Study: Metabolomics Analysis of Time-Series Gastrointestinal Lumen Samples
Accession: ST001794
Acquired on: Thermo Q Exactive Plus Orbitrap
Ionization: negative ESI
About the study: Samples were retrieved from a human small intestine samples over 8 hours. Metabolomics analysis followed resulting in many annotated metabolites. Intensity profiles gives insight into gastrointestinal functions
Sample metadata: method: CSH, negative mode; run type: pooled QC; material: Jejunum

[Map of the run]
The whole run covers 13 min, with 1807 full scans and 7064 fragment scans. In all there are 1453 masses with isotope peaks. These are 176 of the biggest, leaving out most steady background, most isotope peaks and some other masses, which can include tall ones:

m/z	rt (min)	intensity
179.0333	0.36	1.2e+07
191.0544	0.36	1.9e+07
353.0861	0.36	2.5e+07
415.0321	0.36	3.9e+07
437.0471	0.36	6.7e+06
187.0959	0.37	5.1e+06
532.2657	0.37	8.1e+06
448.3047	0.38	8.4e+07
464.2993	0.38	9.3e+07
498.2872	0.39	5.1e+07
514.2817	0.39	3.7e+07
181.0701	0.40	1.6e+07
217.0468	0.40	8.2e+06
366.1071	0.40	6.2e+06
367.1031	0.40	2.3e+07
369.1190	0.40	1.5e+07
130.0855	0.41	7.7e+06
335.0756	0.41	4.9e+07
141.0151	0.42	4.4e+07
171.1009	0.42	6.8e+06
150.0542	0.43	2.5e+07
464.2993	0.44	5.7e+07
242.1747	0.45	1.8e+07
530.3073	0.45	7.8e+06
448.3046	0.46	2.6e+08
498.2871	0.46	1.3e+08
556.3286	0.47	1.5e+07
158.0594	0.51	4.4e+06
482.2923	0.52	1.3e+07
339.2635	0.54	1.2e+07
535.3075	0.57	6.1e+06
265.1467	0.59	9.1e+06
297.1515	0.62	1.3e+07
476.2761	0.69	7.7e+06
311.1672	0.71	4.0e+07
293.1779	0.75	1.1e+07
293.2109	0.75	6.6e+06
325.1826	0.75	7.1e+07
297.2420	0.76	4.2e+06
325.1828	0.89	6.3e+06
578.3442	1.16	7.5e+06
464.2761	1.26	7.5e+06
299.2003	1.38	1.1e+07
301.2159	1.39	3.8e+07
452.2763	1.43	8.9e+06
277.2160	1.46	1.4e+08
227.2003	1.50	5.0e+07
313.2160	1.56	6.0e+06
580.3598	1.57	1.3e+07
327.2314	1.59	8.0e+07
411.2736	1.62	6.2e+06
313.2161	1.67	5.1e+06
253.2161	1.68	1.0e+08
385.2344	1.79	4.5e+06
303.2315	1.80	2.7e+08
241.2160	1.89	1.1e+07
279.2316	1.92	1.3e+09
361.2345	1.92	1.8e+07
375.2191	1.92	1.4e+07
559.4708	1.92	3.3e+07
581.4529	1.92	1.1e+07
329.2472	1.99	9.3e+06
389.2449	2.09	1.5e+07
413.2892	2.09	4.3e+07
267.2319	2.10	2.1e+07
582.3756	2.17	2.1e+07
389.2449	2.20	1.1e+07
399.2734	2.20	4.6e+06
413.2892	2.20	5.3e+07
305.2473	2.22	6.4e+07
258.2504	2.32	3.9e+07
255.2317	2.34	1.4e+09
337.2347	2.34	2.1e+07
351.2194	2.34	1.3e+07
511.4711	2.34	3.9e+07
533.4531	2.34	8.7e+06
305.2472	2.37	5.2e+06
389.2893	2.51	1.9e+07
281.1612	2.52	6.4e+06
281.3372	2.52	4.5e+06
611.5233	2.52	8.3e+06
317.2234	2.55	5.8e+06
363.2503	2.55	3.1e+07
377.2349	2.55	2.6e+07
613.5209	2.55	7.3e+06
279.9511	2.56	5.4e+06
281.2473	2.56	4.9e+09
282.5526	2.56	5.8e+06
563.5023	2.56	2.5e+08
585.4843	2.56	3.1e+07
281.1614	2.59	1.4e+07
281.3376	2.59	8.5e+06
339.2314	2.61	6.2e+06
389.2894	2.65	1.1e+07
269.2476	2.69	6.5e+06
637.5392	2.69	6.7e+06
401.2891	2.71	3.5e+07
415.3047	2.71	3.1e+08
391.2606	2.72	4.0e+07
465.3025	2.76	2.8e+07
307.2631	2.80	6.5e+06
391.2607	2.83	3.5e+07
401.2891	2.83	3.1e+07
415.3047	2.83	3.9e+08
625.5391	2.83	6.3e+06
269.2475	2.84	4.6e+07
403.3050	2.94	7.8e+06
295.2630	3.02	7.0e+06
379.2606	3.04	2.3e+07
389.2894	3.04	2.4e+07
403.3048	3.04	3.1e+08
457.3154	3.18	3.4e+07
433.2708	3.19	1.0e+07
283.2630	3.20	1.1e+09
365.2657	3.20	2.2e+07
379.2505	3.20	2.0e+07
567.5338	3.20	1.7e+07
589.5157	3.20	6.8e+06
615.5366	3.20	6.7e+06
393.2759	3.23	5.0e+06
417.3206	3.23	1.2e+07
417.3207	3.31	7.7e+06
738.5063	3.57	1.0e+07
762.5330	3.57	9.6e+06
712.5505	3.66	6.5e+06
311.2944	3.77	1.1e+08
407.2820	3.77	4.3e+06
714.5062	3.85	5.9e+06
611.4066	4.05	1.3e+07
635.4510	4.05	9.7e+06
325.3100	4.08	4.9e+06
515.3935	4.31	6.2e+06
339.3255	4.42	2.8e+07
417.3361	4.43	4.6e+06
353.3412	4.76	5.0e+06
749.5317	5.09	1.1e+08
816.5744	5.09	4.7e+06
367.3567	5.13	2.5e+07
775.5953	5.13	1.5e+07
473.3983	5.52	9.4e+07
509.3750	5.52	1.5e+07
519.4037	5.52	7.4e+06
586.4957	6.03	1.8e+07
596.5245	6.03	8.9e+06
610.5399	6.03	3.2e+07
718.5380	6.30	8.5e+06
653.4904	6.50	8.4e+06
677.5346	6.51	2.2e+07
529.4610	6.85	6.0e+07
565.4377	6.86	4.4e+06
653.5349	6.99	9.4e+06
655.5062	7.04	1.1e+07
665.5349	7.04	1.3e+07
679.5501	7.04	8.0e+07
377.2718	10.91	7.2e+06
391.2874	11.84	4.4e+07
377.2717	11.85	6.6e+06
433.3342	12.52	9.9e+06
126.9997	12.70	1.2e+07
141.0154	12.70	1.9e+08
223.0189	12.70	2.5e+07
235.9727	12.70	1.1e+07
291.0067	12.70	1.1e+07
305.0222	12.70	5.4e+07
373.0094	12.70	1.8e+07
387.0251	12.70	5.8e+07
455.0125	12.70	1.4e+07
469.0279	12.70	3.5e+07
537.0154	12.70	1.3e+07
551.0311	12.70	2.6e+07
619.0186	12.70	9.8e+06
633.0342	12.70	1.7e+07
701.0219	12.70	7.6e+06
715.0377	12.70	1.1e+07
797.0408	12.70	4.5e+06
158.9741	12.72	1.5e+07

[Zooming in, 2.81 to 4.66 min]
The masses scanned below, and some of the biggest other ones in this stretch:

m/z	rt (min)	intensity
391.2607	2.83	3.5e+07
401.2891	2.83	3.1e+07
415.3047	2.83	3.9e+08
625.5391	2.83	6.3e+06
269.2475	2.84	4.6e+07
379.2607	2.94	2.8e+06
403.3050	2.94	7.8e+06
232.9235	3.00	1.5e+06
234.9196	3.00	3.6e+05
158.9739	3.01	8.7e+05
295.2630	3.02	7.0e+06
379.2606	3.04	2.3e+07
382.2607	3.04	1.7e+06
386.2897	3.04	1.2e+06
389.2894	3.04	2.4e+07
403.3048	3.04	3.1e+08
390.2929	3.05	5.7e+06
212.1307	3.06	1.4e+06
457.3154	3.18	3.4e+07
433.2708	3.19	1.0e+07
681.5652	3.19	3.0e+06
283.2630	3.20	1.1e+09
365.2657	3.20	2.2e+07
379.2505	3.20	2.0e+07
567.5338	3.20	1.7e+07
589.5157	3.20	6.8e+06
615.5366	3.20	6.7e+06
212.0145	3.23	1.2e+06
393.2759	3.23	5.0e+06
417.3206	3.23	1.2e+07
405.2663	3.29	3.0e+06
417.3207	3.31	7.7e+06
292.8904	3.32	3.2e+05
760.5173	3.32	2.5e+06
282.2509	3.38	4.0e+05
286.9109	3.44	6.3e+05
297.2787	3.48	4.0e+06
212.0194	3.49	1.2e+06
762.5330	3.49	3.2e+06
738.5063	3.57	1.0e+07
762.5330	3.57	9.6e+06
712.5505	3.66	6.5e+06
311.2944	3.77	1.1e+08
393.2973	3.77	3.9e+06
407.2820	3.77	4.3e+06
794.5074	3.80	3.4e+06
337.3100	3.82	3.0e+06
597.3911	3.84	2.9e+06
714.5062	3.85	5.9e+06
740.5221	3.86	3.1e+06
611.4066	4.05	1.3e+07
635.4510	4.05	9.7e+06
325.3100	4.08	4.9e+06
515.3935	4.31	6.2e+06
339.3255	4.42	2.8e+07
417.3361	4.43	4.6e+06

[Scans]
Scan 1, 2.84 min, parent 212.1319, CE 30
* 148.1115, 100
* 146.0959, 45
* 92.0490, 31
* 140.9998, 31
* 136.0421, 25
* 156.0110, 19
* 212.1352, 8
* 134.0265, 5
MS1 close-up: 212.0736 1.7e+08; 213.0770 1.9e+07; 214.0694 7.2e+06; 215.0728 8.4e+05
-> Unassigned. The spectrum may be mixed.

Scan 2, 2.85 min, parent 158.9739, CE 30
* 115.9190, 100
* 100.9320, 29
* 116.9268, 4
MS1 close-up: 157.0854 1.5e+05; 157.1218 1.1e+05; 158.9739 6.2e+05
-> Reads as inorganic or metal-containing ion. Estimated probability 0.80.

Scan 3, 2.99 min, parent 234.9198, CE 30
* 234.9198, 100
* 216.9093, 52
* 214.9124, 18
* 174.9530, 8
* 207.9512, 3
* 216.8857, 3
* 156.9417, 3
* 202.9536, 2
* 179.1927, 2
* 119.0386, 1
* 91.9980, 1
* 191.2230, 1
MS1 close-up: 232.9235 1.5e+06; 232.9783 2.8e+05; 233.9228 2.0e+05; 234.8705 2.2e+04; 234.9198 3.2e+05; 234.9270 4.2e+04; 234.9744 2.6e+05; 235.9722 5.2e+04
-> Mass differences fit H2O to 216.9093, HF to 214.9124. The spectrum may be mixed.

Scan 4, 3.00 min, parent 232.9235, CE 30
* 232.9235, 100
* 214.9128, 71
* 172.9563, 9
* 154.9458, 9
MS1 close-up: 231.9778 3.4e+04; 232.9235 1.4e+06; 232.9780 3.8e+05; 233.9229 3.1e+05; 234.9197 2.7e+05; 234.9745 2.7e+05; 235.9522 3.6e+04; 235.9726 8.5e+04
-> Reads as inorganic or metal-containing ion. Estimated probability 0.80.

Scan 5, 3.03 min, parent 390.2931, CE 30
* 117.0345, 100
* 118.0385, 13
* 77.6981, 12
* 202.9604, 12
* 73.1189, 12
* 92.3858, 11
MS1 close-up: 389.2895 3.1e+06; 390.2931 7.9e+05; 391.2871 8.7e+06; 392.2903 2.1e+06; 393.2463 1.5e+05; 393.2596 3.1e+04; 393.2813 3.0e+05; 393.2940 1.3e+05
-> Ion formula probably C21H41O6-. The selected precursor is its M+1 isotope peak. Estimated probability 0.82.

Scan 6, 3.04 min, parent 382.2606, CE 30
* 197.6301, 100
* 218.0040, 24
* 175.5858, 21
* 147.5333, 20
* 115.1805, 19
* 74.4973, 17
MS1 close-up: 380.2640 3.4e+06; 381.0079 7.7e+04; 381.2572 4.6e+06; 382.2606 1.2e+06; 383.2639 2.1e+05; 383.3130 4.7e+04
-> Ion formula probably C21H36NO5-. A better scan would help confirm this. Much of the strong signal is not assigned to this ion.

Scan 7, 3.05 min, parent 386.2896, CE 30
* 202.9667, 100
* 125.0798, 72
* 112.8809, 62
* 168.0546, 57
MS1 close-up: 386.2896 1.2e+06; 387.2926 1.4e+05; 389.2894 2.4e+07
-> Ion formula probably C21H40NO5-. Much of the strong signal is not assigned to this ion.

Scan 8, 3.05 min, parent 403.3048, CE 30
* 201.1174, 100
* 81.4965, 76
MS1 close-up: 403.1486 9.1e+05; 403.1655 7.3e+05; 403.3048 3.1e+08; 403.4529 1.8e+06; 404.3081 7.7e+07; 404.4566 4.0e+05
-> Ion formula probably C22H43O6-. A better scan would help confirm this. Much of the strong signal is not assigned to this ion.

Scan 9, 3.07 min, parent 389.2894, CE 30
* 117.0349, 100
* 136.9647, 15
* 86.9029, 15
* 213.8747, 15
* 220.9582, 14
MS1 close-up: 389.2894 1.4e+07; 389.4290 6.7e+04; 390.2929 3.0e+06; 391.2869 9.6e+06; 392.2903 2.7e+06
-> Comes out with scan 8, and together they fit one molecule, C20H40O4, as [M+CH3COO]- there and [M+HCOO]- here. So this ion is probably C21H41O6-.

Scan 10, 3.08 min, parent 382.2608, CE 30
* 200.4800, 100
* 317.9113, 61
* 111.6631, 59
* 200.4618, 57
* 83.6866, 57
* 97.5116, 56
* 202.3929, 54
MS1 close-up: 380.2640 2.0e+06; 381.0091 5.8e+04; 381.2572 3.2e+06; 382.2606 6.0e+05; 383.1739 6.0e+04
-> Ion formula probably C21H36NO5-. A better scan would help confirm this. Much of the strong signal is not assigned to this ion.

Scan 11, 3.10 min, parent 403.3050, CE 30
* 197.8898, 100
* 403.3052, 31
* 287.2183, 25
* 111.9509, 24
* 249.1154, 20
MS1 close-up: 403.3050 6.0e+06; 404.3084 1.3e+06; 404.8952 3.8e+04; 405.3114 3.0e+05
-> Ion formula probably C22H43O6-. Much of the strong signal is not assigned to this ion.

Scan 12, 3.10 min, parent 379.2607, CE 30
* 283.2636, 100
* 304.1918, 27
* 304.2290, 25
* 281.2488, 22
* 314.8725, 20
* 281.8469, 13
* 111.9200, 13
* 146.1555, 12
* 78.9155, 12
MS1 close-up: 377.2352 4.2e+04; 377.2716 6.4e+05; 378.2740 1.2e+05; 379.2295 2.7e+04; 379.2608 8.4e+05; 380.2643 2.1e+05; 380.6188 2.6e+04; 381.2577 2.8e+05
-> Comes out with scan 8, and together they fit one molecule, C20H40O4, as [M+CH3COO]- there and [M+Cl]- here. Going by this scan only: Mass differences fit C2H5NO2 to 304.2290. Candidate ion formulas, none certain: C20H40ClO4-, score 0.25.

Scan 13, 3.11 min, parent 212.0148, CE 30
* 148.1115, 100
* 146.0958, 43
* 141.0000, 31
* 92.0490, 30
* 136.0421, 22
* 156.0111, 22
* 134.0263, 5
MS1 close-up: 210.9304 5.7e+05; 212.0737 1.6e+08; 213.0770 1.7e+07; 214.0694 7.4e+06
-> Not annotated. The spectrum may be mixed.

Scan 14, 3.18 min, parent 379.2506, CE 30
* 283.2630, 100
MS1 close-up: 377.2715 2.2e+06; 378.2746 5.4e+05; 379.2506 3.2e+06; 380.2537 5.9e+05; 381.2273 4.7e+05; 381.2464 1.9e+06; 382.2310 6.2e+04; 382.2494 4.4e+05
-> Ion formula probably C22H35O5-. A better scan would help confirm this.

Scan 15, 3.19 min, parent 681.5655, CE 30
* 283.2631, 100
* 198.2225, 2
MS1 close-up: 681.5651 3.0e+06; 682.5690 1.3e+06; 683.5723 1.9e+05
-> Ion formula probably C41H77O7-.
Annotated peaks:
- 283.2631 C18H35O2-

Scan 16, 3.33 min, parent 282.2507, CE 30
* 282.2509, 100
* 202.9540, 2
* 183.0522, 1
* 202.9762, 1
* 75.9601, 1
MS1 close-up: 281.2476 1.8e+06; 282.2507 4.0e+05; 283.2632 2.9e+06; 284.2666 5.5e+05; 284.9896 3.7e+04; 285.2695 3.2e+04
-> Ion formula probably C18H33O2-. The selected precursor is its M+1 isotope peak.

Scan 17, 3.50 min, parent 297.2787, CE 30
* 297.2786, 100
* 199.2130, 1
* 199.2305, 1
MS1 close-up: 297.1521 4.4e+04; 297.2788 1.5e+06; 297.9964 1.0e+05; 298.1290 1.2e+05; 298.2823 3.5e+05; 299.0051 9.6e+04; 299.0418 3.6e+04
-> Ion formula probably C19H37O2-. A better scan would help confirm this.

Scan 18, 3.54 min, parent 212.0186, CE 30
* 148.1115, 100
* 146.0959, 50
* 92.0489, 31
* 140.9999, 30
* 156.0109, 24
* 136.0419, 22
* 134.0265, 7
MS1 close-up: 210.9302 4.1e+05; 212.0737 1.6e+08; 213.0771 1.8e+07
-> Unassigned. The spectrum may be mixed.

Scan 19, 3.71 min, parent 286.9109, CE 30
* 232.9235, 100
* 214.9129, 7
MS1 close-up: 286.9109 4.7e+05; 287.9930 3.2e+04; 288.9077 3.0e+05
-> Candidate ion formulas, none certain: C10H5BrClO3-, score 0.51. The first would be C10H6BrClO3 as [M-H]-.

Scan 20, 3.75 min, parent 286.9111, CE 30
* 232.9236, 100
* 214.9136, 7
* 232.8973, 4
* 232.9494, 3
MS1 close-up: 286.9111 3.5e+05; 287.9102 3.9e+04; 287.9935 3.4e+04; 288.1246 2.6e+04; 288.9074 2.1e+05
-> Reads as metal adduct ion. Estimated probability 0.62.

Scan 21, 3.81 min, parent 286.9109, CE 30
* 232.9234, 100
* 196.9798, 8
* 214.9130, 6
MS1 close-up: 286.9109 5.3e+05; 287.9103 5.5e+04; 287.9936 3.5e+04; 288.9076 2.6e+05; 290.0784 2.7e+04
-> Reads as inorganic or metal-containing ion. Estimated probability 0.65.

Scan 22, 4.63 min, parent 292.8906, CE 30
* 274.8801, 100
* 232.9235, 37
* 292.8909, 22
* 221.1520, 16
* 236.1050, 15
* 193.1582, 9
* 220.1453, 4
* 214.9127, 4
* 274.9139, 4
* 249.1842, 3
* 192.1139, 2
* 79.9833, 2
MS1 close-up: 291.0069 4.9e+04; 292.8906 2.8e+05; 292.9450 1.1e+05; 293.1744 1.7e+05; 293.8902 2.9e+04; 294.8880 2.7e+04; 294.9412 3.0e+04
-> Reads as inorganic or metal-containing ion. Estimated probability 0.80. The spectrum may be mixed.

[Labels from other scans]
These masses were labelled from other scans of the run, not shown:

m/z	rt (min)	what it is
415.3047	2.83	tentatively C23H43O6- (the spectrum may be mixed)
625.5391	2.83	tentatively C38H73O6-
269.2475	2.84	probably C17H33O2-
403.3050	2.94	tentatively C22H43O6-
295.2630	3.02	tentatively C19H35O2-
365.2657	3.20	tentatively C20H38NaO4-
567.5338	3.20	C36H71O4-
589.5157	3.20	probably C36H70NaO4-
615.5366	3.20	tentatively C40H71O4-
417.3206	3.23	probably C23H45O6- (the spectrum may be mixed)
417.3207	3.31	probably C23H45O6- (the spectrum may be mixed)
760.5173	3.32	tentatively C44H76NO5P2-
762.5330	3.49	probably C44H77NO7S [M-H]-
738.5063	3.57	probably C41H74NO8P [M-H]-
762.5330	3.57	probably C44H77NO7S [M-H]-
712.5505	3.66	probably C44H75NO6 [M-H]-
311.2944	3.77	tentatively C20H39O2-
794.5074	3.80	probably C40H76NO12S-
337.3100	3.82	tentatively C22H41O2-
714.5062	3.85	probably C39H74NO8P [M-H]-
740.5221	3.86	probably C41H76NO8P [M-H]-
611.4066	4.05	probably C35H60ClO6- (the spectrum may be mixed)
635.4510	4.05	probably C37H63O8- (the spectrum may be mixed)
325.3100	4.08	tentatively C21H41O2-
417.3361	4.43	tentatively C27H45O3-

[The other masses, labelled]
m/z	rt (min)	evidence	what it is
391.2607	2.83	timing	probably [M+Cl]- of the molecule that gives 415.3047 (tentatively C21H40O4)
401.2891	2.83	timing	probably [M+HCOO]- of the molecule that gives 415.3047 (tentatively C21H40O4)
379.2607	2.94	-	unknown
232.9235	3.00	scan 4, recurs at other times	probably an inorganic or metal-containing ion (perhaps background, or a peak's tail)
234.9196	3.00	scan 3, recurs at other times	unknown (perhaps background, or a peak's tail)
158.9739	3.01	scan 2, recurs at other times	probably an inorganic or metal-containing ion (perhaps background, or a peak's tail)
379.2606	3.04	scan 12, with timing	probably [M+Cl]- of the molecule that gives 403.3048 (tentatively C20H40O4)
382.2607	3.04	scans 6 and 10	tentatively C21H36NO5- (the spectrum may be mixed)
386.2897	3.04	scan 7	tentatively C21H40NO5- (the spectrum may be mixed)
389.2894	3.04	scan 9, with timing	probably [M+HCOO]- of the molecule that gives 403.3048 (tentatively C20H40O4)
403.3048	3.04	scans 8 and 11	tentatively C22H43O6- (the spectrum may be mixed), which with 389.2894 and 379.2606 fits [M+CH3COO]- of C20H40O4
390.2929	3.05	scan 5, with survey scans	probably an isotope peak of 389.2894
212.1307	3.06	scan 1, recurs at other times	unknown (perhaps background, or a peak's tail)
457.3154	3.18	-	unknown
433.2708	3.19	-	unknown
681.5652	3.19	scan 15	tentatively C41H77O7-
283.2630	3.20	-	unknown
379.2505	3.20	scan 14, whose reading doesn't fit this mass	unknown
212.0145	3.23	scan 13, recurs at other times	unknown (perhaps background, or a peak's tail)
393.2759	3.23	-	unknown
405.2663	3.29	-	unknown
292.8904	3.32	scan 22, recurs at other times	probably an inorganic or metal-containing ion (perhaps background, or a peak's tail)
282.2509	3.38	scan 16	perhaps an isotope peak of C18H33O2-
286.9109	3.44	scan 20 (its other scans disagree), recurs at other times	probably a metal adduct ion (perhaps background, or a peak's tail)
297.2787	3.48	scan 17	tentatively C19H37O2-
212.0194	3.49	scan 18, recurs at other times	unknown (perhaps background, or a peak's tail)
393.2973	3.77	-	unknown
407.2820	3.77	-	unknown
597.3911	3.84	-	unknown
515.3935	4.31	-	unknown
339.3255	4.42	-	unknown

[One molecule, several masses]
- At 2.83 min, 3 masses probably come from one molecule, C21H40O4: 415.3047 [M+CH3COO]-, 401.2891 [M+HCOO]- and 391.2607 [M+Cl]-.
- At 3.04 min, 3 masses probably come from one molecule, C20H40O4: 403.3048 [M+CH3COO]-, 389.2894 [M+HCOO]- and 379.2606 [M+Cl]-.